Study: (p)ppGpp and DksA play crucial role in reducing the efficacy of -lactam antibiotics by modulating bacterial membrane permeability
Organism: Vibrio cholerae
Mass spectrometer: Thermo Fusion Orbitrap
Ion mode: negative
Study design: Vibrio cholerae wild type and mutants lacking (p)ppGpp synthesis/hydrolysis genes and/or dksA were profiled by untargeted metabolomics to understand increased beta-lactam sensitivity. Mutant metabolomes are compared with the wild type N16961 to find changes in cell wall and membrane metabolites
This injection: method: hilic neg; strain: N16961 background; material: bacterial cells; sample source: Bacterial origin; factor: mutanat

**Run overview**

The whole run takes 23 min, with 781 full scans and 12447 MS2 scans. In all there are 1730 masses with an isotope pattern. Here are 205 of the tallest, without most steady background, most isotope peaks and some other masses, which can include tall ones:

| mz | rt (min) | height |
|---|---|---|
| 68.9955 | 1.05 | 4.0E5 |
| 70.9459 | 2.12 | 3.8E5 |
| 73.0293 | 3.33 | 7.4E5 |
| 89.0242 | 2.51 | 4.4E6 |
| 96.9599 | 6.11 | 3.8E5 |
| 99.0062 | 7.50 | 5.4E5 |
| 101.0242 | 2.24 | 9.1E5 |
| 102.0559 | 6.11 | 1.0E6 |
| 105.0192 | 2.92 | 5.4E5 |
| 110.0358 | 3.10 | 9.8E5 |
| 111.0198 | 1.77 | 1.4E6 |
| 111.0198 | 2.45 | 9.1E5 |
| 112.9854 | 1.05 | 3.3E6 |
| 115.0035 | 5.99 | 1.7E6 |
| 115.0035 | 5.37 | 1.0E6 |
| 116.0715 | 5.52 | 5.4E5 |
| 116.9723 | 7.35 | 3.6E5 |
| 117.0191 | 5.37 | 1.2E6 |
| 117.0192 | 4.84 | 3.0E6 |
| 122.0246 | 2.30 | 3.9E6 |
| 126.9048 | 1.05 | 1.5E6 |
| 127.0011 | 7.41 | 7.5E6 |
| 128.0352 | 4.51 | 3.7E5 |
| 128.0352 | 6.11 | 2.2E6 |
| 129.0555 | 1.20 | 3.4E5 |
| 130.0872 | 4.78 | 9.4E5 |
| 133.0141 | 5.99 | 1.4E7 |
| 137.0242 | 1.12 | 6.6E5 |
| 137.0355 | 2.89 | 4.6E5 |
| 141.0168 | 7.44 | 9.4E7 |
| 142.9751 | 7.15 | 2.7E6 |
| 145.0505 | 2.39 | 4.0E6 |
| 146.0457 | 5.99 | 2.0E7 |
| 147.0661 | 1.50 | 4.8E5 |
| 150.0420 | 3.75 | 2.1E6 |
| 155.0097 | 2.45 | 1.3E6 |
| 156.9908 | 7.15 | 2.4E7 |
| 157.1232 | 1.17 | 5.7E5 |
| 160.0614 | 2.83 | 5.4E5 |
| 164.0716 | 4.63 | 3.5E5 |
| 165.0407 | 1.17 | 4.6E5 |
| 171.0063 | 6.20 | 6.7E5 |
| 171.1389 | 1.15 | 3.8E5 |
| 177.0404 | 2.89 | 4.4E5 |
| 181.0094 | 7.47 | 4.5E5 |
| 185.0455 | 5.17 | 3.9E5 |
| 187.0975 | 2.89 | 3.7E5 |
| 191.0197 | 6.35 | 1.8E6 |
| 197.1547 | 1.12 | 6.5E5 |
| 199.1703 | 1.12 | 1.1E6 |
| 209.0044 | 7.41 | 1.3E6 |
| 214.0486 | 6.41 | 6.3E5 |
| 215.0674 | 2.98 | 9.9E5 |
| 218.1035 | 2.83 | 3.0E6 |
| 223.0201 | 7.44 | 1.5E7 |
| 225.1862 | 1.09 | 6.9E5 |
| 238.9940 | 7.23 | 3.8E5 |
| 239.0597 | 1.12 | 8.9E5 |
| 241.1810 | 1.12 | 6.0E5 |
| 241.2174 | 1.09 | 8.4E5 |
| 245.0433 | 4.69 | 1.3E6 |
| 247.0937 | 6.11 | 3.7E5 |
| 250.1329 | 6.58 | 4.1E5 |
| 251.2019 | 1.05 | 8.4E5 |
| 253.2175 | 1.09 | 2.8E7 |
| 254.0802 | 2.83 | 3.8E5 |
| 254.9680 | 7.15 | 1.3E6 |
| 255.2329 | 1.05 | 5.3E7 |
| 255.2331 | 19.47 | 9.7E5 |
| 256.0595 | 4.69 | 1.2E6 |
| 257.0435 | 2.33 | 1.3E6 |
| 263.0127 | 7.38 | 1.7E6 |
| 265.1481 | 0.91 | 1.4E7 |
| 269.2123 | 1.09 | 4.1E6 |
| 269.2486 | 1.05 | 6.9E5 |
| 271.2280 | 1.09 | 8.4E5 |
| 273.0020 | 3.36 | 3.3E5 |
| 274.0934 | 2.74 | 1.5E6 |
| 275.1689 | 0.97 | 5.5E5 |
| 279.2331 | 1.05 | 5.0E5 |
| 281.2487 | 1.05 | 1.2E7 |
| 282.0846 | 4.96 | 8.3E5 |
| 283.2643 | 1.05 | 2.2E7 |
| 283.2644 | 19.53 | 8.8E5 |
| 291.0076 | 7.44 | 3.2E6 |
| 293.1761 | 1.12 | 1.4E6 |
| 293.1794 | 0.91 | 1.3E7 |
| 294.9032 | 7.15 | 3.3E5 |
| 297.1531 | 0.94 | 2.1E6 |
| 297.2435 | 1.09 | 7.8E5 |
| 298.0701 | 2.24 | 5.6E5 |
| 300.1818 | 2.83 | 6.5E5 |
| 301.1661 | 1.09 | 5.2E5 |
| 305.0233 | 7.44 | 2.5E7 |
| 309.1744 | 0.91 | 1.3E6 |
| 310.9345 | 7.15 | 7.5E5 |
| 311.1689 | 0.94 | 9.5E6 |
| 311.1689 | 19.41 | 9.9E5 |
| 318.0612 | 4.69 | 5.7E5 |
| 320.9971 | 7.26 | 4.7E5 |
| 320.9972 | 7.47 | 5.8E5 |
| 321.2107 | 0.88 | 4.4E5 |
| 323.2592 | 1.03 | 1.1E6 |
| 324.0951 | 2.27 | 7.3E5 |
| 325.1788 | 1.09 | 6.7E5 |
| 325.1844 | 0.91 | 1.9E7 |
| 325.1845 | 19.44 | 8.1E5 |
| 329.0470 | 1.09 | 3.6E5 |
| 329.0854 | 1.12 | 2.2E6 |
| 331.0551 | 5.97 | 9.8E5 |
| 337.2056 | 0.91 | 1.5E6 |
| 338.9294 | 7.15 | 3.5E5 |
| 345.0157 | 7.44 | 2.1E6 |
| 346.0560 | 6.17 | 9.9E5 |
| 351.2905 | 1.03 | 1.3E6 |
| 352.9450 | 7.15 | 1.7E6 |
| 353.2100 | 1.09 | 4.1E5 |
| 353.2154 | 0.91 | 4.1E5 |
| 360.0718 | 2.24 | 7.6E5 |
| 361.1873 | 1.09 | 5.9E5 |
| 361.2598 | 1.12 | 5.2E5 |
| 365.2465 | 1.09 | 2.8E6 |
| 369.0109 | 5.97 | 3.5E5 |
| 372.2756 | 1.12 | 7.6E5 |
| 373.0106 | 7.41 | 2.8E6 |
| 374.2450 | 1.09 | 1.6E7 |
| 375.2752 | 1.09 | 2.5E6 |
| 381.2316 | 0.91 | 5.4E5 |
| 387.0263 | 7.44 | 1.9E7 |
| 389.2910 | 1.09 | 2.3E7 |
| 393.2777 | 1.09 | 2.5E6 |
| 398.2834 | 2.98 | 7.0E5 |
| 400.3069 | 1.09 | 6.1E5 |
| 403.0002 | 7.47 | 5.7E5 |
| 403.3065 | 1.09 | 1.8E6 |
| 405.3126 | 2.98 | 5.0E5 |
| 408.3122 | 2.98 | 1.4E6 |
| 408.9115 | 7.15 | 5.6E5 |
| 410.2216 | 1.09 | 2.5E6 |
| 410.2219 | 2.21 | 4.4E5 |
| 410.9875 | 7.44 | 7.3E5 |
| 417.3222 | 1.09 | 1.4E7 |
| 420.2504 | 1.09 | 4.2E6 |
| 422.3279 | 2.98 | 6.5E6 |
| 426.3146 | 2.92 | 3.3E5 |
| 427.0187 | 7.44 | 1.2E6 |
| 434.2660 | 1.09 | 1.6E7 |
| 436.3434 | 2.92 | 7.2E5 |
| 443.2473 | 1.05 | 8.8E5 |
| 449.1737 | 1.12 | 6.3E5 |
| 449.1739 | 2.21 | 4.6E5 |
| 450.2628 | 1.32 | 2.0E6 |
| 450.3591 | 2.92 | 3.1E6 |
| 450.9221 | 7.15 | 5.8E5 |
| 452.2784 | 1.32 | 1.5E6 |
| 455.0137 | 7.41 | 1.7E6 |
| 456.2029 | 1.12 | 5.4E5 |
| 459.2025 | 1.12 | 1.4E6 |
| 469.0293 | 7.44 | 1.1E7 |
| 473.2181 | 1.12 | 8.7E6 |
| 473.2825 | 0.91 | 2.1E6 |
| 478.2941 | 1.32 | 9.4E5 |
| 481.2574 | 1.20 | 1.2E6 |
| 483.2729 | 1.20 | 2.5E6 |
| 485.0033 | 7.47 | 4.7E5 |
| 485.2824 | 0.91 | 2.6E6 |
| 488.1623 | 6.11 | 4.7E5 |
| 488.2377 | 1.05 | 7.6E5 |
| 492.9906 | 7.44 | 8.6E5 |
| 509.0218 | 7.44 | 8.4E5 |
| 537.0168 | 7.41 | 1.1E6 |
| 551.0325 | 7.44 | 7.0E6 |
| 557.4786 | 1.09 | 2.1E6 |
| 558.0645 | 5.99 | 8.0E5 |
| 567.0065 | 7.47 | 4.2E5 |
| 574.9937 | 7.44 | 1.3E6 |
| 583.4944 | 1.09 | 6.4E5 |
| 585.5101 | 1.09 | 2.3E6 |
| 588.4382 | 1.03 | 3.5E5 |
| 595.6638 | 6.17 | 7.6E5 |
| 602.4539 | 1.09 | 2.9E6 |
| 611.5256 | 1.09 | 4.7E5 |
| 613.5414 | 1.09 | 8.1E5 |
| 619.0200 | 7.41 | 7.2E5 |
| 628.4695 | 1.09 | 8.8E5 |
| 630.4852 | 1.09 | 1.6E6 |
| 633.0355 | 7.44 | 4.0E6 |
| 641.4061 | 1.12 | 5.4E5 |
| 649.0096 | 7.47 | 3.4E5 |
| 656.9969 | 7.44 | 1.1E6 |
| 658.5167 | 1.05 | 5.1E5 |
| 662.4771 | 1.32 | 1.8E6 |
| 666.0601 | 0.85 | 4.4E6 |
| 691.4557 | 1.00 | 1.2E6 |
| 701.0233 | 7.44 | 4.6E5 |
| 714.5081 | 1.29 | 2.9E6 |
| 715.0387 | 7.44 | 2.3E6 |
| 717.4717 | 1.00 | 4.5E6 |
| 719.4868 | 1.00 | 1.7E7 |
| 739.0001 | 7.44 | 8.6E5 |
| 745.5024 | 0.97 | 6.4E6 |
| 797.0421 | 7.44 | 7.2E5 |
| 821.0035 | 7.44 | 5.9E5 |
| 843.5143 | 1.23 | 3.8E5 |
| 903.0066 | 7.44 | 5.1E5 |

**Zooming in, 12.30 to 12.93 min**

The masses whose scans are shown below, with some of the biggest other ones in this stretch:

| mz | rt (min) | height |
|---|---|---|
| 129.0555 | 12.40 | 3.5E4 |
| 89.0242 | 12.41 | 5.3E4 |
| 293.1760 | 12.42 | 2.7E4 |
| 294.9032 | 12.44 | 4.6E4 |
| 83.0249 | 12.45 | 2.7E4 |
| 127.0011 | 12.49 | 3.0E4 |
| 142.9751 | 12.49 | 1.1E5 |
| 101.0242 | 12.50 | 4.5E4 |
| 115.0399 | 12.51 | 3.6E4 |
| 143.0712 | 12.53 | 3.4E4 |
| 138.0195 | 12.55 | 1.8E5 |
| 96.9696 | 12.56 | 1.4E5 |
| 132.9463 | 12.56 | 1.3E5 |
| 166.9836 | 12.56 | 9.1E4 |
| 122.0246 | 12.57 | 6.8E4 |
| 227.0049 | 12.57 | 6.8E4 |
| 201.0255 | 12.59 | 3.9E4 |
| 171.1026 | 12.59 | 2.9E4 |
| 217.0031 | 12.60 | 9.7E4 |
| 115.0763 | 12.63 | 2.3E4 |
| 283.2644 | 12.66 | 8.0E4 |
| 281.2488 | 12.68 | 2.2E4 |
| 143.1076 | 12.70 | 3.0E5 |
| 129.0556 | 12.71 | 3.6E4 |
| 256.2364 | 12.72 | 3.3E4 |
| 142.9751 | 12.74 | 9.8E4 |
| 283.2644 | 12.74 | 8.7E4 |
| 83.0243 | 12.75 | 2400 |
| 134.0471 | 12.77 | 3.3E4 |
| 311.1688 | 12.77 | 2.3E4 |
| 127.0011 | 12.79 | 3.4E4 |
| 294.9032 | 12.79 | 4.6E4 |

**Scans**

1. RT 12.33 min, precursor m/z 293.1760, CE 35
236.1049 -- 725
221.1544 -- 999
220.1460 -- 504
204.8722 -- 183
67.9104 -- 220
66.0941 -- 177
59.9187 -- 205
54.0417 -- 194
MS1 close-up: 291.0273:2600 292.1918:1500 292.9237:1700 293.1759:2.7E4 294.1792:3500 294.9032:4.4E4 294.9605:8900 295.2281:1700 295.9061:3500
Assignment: The ion is C17H25O4-.
Annotated peaks:
- 236.1049 C13H16O4-•
- 221.1544 C14H21O2- (loss of C3H4O2)
- 220.1460 C14H20O2-•

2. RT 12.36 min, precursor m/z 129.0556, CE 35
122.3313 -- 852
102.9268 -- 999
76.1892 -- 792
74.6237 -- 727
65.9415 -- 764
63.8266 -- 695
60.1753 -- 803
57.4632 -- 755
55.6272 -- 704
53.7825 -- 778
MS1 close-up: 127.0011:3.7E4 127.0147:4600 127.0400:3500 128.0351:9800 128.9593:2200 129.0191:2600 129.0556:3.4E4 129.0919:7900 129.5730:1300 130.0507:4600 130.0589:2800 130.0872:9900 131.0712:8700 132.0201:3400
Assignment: Ion formula probably C6H9O3-. This scan alone may not settle the call. Much of the strong signal is not assigned to this ion.

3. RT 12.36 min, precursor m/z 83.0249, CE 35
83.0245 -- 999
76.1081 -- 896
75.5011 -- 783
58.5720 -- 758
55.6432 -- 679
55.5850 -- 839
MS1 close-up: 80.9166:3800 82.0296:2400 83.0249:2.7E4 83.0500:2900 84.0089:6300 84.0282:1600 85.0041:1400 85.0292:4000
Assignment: Ion formula probably C3H3N2O-. This scan alone may not settle the call. Much of the strong signal is not assigned to this ion.

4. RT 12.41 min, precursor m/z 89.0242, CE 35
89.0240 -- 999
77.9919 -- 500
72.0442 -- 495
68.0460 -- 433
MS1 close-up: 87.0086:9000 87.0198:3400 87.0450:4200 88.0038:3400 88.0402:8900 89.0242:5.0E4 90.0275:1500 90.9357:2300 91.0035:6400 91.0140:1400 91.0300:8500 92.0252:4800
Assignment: The ion is C3H5O3-. May be an in-source fragment. Much of the strong signal is not assigned to this ion.

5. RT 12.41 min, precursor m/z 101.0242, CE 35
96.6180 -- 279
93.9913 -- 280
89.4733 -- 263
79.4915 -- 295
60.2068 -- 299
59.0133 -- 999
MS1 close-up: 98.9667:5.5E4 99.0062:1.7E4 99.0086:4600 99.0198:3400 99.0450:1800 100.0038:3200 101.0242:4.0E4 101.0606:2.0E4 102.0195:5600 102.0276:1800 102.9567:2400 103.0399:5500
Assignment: The ion is C4H5O3-. This scan alone may not settle the call. Much of the strong signal is not assigned to this ion.

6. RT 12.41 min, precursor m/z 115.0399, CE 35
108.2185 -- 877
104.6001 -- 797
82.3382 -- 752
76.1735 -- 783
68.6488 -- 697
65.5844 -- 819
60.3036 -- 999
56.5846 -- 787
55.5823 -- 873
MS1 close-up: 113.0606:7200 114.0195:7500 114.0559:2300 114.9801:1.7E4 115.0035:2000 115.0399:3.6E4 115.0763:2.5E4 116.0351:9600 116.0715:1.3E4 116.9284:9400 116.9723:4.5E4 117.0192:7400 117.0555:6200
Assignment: The ion is C5H7O3-. This scan alone may not settle the call. Much of the strong signal is not assigned to this ion. The spectrum may be mixed.

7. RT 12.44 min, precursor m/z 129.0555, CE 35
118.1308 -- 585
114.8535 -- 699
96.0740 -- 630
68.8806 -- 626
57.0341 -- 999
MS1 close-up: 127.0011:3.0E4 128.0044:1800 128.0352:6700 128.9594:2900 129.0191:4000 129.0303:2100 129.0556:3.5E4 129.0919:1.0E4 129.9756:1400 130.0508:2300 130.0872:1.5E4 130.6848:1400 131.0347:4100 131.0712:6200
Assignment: Ion formula probably C6H9O3-. This scan alone may not settle the call. Much of the strong signal is not assigned to this ion.

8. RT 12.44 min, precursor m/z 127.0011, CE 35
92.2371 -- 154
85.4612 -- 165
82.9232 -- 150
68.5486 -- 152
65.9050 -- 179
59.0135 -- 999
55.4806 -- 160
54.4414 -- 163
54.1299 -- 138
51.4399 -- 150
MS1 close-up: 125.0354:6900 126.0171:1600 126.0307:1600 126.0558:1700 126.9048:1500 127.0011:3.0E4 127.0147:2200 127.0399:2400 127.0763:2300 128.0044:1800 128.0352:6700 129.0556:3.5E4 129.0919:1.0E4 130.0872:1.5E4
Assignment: Ion formula probably C3H4NaO4-. This ion alone may not settle the call. Much of the strong signal is not assigned to this ion.

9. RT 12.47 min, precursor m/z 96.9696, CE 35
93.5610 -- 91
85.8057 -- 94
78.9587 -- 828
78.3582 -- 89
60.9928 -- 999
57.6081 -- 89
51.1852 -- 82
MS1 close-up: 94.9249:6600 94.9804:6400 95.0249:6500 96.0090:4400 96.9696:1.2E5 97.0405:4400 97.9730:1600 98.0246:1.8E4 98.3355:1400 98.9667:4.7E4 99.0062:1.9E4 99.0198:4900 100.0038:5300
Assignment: Ion CH2ClO3-, likely [M-H]- of CH3ClO3; structure open. This scan alone may not settle the call.
Ranked candidates:
- chloromethanetriol, OC(O)(O)Cl as [M-H]- 21%
- Carbonic acid, O=C(O)O as [M+Cl]- 6%
- other 73%
Annotated peaks:
- 78.9587 CClO2- (loss of H2O)
- 60.9928 CHO3- (loss of HCl)

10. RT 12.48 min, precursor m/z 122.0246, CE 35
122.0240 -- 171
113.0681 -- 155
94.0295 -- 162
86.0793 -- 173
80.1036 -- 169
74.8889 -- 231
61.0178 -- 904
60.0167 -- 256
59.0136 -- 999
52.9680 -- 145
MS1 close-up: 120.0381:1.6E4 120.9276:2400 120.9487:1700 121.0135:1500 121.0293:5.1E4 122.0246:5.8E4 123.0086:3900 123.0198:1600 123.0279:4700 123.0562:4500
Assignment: Ion C6H4NO2-, likely [M-H]- of C6H5NO2; structure open.

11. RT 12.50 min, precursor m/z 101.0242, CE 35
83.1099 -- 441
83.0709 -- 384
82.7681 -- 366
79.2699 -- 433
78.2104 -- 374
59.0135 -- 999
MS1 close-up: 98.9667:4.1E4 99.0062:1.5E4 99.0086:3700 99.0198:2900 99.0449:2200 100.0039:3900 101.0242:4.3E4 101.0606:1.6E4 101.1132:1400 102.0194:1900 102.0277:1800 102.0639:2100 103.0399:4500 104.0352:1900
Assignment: The ion is C4H5O3-. This scan alone may not settle the call. Much of the strong signal is not assigned to this ion.

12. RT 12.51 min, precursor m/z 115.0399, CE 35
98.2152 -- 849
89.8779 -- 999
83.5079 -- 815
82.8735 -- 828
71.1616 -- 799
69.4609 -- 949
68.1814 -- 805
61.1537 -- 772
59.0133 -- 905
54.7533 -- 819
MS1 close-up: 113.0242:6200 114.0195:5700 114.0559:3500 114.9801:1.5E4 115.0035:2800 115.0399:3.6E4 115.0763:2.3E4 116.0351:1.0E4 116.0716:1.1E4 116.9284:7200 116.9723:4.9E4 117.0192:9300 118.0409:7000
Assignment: The ion is C5H7O3-. This scan alone may not settle the call. Much of the strong signal is not assigned to this ion. The spectrum may be mixed.

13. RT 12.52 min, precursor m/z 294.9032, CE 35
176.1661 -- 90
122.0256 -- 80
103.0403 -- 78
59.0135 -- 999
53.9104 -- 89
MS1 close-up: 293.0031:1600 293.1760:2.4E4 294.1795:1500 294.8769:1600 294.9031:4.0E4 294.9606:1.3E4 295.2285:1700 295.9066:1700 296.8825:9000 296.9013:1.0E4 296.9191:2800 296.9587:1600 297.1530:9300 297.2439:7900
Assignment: Reads as salt cluster ion (C4H6O8ClK2-). This scan alone may not settle the call.

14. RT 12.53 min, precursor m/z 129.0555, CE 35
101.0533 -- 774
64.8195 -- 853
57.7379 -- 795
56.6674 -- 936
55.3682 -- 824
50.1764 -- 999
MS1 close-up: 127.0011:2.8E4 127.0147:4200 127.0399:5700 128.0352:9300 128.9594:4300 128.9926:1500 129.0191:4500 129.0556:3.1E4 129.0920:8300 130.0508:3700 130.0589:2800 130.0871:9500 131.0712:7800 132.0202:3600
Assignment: Ion formula probably C6H9O3-. This scan alone may not settle the call. Much of the strong signal is not assigned to this ion.

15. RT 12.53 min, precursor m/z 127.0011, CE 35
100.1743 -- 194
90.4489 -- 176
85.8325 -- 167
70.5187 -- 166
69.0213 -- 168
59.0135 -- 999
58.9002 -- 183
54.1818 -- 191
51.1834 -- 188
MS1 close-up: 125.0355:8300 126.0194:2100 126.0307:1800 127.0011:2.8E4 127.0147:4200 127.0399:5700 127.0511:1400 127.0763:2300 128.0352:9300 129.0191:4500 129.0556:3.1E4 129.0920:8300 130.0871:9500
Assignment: Ion formula probably C3H4NaO4-. This ion alone may not settle the call. Much of the strong signal is not assigned to this ion.

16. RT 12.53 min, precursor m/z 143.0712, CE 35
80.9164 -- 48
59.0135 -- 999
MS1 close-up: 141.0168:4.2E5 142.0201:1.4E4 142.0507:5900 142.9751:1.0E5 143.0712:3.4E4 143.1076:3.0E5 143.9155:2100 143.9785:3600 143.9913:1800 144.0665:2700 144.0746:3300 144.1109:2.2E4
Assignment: Ion C7H11O3-, likely [M-H]- of C7H12O3; structure open. The spectrum may be mixed.
Annotated peaks:
- 59.0135 C2H3O2- (loss of C5H8O)

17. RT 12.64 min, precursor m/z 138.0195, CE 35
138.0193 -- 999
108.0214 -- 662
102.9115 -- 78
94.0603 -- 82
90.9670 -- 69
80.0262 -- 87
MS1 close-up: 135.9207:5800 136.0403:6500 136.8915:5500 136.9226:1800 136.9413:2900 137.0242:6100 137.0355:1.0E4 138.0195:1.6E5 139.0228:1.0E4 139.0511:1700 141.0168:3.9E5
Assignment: Ion C6H4NO3-, likely [M-H]- of C6H5NO3; structure open.

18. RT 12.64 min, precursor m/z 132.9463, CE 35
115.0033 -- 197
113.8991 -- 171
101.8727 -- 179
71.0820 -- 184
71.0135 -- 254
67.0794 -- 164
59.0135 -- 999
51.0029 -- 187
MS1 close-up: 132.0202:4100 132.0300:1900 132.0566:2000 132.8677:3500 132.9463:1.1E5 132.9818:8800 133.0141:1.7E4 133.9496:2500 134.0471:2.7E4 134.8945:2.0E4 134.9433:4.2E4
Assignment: No annotation.

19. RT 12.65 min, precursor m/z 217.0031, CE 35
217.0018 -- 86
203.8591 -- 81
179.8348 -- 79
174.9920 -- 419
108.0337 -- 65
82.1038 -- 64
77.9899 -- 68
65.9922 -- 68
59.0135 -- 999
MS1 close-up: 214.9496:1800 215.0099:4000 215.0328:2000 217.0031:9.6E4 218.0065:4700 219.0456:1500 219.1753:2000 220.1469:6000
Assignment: Precursor loses C2H2O to 174.9920.

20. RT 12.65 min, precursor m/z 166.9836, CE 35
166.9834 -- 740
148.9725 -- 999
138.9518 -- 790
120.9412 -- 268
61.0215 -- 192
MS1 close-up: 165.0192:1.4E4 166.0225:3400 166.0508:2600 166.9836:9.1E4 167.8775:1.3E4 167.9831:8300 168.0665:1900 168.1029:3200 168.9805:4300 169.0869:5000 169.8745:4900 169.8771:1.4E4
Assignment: Likely inorganic or metal-containing ion. This scan alone may not settle the call.

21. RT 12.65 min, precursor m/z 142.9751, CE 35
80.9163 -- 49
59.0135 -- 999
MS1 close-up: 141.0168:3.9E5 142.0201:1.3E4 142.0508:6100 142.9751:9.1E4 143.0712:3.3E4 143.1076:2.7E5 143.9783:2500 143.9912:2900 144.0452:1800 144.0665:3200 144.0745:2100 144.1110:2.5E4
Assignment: Ion formula probably C2H4ClO5-. This ion alone may not settle the call. The spectrum may be mixed.

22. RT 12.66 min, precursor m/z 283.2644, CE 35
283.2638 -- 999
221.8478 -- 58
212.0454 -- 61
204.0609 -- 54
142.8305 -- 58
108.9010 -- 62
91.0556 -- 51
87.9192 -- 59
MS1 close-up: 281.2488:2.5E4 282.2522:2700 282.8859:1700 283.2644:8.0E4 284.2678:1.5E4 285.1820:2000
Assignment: Ion formula probably C18H35O2-.

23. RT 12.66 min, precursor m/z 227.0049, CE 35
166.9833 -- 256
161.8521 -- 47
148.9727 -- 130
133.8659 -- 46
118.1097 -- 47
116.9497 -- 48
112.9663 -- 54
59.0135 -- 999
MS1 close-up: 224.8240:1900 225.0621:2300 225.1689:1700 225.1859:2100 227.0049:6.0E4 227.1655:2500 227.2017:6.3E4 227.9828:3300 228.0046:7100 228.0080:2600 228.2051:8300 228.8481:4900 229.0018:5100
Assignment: Tentative formulas, best first: C6H11O5S2-, score 0.13. The spectrum may be mixed.

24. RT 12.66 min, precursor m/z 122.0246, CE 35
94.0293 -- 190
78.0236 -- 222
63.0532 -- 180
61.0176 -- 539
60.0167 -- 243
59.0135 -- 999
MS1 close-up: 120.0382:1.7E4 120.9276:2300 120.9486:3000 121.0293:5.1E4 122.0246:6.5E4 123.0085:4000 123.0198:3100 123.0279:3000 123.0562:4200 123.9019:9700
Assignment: Ion C6H4NO2-, likely [M-H]- of C6H5NO2; structure open.

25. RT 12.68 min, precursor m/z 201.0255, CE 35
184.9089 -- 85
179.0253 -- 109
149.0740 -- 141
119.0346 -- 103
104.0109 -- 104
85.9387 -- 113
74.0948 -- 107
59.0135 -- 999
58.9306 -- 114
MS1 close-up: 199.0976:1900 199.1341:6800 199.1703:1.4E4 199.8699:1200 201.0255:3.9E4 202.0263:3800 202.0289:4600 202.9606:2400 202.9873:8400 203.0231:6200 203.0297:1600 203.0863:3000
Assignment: No confident match or formula.

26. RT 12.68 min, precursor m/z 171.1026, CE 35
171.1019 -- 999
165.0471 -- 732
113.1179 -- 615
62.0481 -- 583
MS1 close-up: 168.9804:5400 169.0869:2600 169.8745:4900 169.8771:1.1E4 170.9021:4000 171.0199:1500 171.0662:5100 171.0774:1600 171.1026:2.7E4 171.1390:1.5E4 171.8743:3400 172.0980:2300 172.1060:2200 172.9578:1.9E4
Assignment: Ion formula probably C9H15O3-. Much of the strong signal is not assigned to this ion.

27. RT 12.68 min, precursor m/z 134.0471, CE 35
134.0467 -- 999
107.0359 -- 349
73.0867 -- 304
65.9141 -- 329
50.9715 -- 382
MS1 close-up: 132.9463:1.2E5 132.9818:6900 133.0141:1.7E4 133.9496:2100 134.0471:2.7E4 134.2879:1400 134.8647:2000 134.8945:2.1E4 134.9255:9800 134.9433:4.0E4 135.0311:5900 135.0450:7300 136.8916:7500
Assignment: The ion is C5H4N5-. This scan alone may not settle the call.

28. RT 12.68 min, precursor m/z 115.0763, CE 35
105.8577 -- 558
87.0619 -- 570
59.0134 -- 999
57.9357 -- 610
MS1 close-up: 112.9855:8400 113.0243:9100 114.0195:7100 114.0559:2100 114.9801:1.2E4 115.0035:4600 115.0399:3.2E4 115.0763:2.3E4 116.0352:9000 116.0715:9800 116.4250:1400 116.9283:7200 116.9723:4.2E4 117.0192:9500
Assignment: Ion formula probably C6H11O2-. Much of the strong signal is not assigned to this ion. The spectrum may be mixed.

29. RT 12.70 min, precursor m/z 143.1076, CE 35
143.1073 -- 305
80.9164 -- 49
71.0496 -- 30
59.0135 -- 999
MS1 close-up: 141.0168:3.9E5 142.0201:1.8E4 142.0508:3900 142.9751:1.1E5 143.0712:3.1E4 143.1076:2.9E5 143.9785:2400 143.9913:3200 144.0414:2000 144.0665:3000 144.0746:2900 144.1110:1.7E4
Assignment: Ion C8H15O2-, likely [M-H]- of C8H16O2; structure open.
Ranked candidates for C8H16O2 [M-H]-:
- Hexyl acetate, CCCCCCOC(C)=O 15%
- octanoate, CCCCCCCC(=O)O 10%
- other 75%
Annotated peaks:
- 143.1073 C8H15O2- (precursor)
- 59.0135 C2H3O2- (loss of C6H12)

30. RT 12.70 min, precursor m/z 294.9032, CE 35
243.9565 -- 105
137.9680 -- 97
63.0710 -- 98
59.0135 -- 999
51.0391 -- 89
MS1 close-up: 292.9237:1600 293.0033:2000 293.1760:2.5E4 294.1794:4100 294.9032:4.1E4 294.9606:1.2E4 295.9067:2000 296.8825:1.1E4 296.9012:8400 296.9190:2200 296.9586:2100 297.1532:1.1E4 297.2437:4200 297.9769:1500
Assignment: Reads as salt cluster ion (C4H6O8ClK2-). This scan alone may not settle the call.

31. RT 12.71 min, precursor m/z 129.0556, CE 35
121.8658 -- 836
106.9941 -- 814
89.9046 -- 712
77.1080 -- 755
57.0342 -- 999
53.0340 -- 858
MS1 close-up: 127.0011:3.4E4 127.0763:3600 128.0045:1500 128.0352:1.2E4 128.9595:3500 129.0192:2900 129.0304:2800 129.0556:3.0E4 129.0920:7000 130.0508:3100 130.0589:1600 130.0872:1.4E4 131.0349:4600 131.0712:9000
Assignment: Ion formula probably C6H9O3-. Much of the strong signal is not assigned to this ion.

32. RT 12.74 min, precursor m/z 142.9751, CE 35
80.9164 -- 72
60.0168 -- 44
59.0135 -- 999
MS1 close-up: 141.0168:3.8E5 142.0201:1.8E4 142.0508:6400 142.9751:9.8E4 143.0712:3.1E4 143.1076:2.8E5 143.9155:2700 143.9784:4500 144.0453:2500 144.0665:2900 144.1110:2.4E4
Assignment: Ion formula probably C2H4ClO5-. This ion alone may not settle the call. The spectrum may be mixed.

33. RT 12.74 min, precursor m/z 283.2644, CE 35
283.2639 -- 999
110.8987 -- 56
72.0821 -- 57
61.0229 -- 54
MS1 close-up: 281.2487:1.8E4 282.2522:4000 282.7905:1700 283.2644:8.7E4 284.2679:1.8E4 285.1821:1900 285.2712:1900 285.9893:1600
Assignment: The ion is C18H35O2-. This scan alone may not settle the call.

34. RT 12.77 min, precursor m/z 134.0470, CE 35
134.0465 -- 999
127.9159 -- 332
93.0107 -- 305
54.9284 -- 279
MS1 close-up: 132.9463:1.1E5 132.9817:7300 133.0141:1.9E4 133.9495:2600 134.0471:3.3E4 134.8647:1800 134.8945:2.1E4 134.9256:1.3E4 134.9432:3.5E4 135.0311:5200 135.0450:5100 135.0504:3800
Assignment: Ion formula probably C5H4N5-. This scan alone may not settle the call.

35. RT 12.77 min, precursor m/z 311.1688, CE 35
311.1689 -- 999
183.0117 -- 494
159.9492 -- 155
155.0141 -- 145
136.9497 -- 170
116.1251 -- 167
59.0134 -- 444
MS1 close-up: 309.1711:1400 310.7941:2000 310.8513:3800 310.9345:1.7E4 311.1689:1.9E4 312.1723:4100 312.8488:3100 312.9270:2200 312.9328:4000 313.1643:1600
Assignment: Ion formula probably C17H27O3S-. This scan alone may not settle the call. The spectrum may be mixed.
Annotated peaks:
- 311.1689 C17H27O3S- (precursor)
- 183.0117 C8H7O3S-
- 59.0134 C2H3O2-

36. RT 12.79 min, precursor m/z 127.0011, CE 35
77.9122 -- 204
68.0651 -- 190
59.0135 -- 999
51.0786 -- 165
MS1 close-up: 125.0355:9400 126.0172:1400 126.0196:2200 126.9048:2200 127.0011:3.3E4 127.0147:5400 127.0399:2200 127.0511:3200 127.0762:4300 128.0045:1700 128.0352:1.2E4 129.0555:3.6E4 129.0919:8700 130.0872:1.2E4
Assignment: Ion formula probably C3H4NaO4-. This ion alone may not settle the call.
Annotated peaks:
- 59.0135 C2H3O2- (loss of CHNaO2)

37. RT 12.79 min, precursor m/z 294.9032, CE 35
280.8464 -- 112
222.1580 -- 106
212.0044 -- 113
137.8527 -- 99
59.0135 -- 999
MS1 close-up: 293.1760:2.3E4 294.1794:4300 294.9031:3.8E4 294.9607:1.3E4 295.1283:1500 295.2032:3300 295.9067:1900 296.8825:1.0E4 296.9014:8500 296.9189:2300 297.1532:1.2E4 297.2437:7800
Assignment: Reads as salt cluster ion (C4H6O8ClK2-). This scan alone may not settle the call.

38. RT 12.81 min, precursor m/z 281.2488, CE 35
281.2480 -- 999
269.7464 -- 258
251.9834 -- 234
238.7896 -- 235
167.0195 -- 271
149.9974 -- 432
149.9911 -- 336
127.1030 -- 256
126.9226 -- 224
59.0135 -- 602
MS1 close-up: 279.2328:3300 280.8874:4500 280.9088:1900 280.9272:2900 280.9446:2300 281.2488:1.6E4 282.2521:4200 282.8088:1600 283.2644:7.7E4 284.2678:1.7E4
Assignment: Ion formula probably C18H33O2-. This scan alone may not settle the call. Much of the strong signal is not assigned to this ion.

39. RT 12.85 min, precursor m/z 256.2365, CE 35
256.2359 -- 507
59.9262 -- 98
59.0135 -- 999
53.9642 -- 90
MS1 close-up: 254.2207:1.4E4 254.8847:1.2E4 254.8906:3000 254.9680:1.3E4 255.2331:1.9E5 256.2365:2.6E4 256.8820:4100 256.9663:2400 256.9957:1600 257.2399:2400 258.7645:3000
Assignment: The ion is C16H31O2-. The selected precursor is its M+1 isotope peak.

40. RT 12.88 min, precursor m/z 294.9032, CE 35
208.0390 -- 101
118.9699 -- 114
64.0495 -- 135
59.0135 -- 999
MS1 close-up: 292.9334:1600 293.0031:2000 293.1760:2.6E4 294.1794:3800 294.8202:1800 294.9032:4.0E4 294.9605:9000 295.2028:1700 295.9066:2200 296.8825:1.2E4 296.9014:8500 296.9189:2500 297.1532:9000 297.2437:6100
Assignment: Reads as salt cluster ion (C4H6O8ClK2-). This scan alone may not settle the call.

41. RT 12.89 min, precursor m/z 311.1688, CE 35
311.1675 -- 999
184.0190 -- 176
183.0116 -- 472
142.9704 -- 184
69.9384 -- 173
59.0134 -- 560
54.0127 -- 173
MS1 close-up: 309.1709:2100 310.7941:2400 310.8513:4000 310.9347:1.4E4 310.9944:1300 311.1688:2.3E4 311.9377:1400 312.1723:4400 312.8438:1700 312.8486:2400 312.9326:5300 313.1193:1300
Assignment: Ion formula probably C17H27O3S-. This spectrum alone may not be enough to confirm it.
Ranked candidates for C17H28O3S [M-H]-:
- 4-undecan-2-ylbenzenesulfonic acid, CCCCCCCCCC(C)c1ccc(S(=O)(=O)O)cc1 8%
- 4-undecan-3-ylbenzenesulfonic acid, CCCCCCCCC(CC)c1ccc(S(=O)(=O)O)cc1 7%
- C11-LAS, CCCCCCC(CCCC)c1ccc(S(=O)(=O)O)cc1 4%
- 4-undecan-6-ylbenzenesulfonic acid, CCCCCC(CCCCC)c1ccc(S(=O)(=O)O)cc1 3%
- other 78%
Annotated peaks:
- 311.1675 C17H27O3S- (precursor)
- 184.0190 C8H8O3S-•
- 183.0116 C8H7O3S-
- 59.0134 C2H3O2-

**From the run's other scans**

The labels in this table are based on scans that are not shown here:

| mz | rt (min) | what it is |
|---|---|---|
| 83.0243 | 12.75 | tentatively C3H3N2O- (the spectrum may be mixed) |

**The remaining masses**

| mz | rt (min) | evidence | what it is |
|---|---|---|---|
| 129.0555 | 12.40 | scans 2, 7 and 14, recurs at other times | tentatively C6H9O3- (the spectrum may be mixed) (perhaps background, or a peak's tail) |
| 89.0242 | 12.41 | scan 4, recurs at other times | probably C3H5O3- (the spectrum may be mixed) (perhaps background, or a peak's tail) |
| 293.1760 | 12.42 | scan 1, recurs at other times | C17H25O4- (perhaps background, or a peak's tail) |
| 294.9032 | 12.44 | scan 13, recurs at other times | probably a salt cluster ion (perhaps background, or a peak's tail) |
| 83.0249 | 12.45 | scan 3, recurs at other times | tentatively C3H3N2O- (the spectrum may be mixed) (perhaps background, or a peak's tail) |
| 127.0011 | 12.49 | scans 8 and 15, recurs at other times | tentatively C3H4NaO4- (the spectrum may be mixed) (perhaps background, or a peak's tail) |
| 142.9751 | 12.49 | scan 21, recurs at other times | tentatively C2H4ClO5- (the spectrum may be mixed) (perhaps background, or a peak's tail) |
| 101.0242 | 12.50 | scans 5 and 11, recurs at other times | probably C4H5O3- (the spectrum may be mixed) (perhaps background, or a peak's tail) |
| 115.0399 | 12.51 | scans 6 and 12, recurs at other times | probably C5H7O3- (the spectrum may be mixed) (perhaps background, or a peak's tail) |
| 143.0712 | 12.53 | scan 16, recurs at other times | probably C7H12O3 [M-H]- (the spectrum may be mixed) (perhaps background, or a peak's tail) |
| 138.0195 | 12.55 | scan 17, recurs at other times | probably C6H5NO3 [M-H]- (perhaps background, or a peak's tail) |
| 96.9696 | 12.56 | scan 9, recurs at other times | probably CH3ClO3 [M-H]- (perhaps background, or a peak's tail) |
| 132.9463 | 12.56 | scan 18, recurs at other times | unlabelled (perhaps background, or a peak's tail) |
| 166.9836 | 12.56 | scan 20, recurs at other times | probably an inorganic or metal-containing ion (perhaps background, or a peak's tail) |
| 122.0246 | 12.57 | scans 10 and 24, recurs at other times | probably C6H5NO2 [M-H]- (perhaps background, or a peak's tail) |
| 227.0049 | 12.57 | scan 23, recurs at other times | unlabelled (perhaps background, or a peak's tail) |
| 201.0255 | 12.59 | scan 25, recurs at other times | unlabelled (perhaps background, or a peak's tail) |
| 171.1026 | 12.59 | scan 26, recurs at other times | tentatively C9H15O3- (the spectrum may be mixed) (perhaps background, or a peak's tail) |
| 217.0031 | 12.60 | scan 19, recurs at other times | unlabelled (perhaps background, or a peak's tail) |
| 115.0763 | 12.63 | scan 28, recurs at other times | tentatively C6H11O2- (the spectrum may be mixed) (perhaps background, or a peak's tail) |
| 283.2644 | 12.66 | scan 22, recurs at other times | tentatively C18H35O2- (perhaps background, or a peak's tail) |
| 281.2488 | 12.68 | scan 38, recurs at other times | tentatively C18H33O2- (the spectrum may be mixed) (perhaps background, or a peak's tail) |
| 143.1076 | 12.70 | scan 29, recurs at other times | probably C8H16O2 [M-H]- (perhaps background, or a peak's tail) |
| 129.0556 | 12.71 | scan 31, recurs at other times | tentatively C6H9O3- (the spectrum may be mixed) (perhaps background, or a peak's tail) |
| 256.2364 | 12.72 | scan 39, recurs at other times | perhaps an isotope peak of C16H31O2- (perhaps background, or a peak's tail) |
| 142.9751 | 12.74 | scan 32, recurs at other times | tentatively C2H4ClO5- (the spectrum may be mixed) (perhaps background, or a peak's tail) |
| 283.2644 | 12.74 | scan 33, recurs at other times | probably C18H35O2- (perhaps background, or a peak's tail) |
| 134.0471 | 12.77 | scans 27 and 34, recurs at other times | probably C5H4N5- (perhaps background, or a peak's tail) |
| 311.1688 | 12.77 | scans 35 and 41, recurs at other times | tentatively C17H27O3S- (the spectrum may be mixed) (perhaps background, or a peak's tail) |
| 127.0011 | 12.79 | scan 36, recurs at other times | tentatively C3H4NaO4- (perhaps background, or a peak's tail) |
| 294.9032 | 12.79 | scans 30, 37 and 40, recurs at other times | probably a salt cluster ion (perhaps background, or a peak's tail) |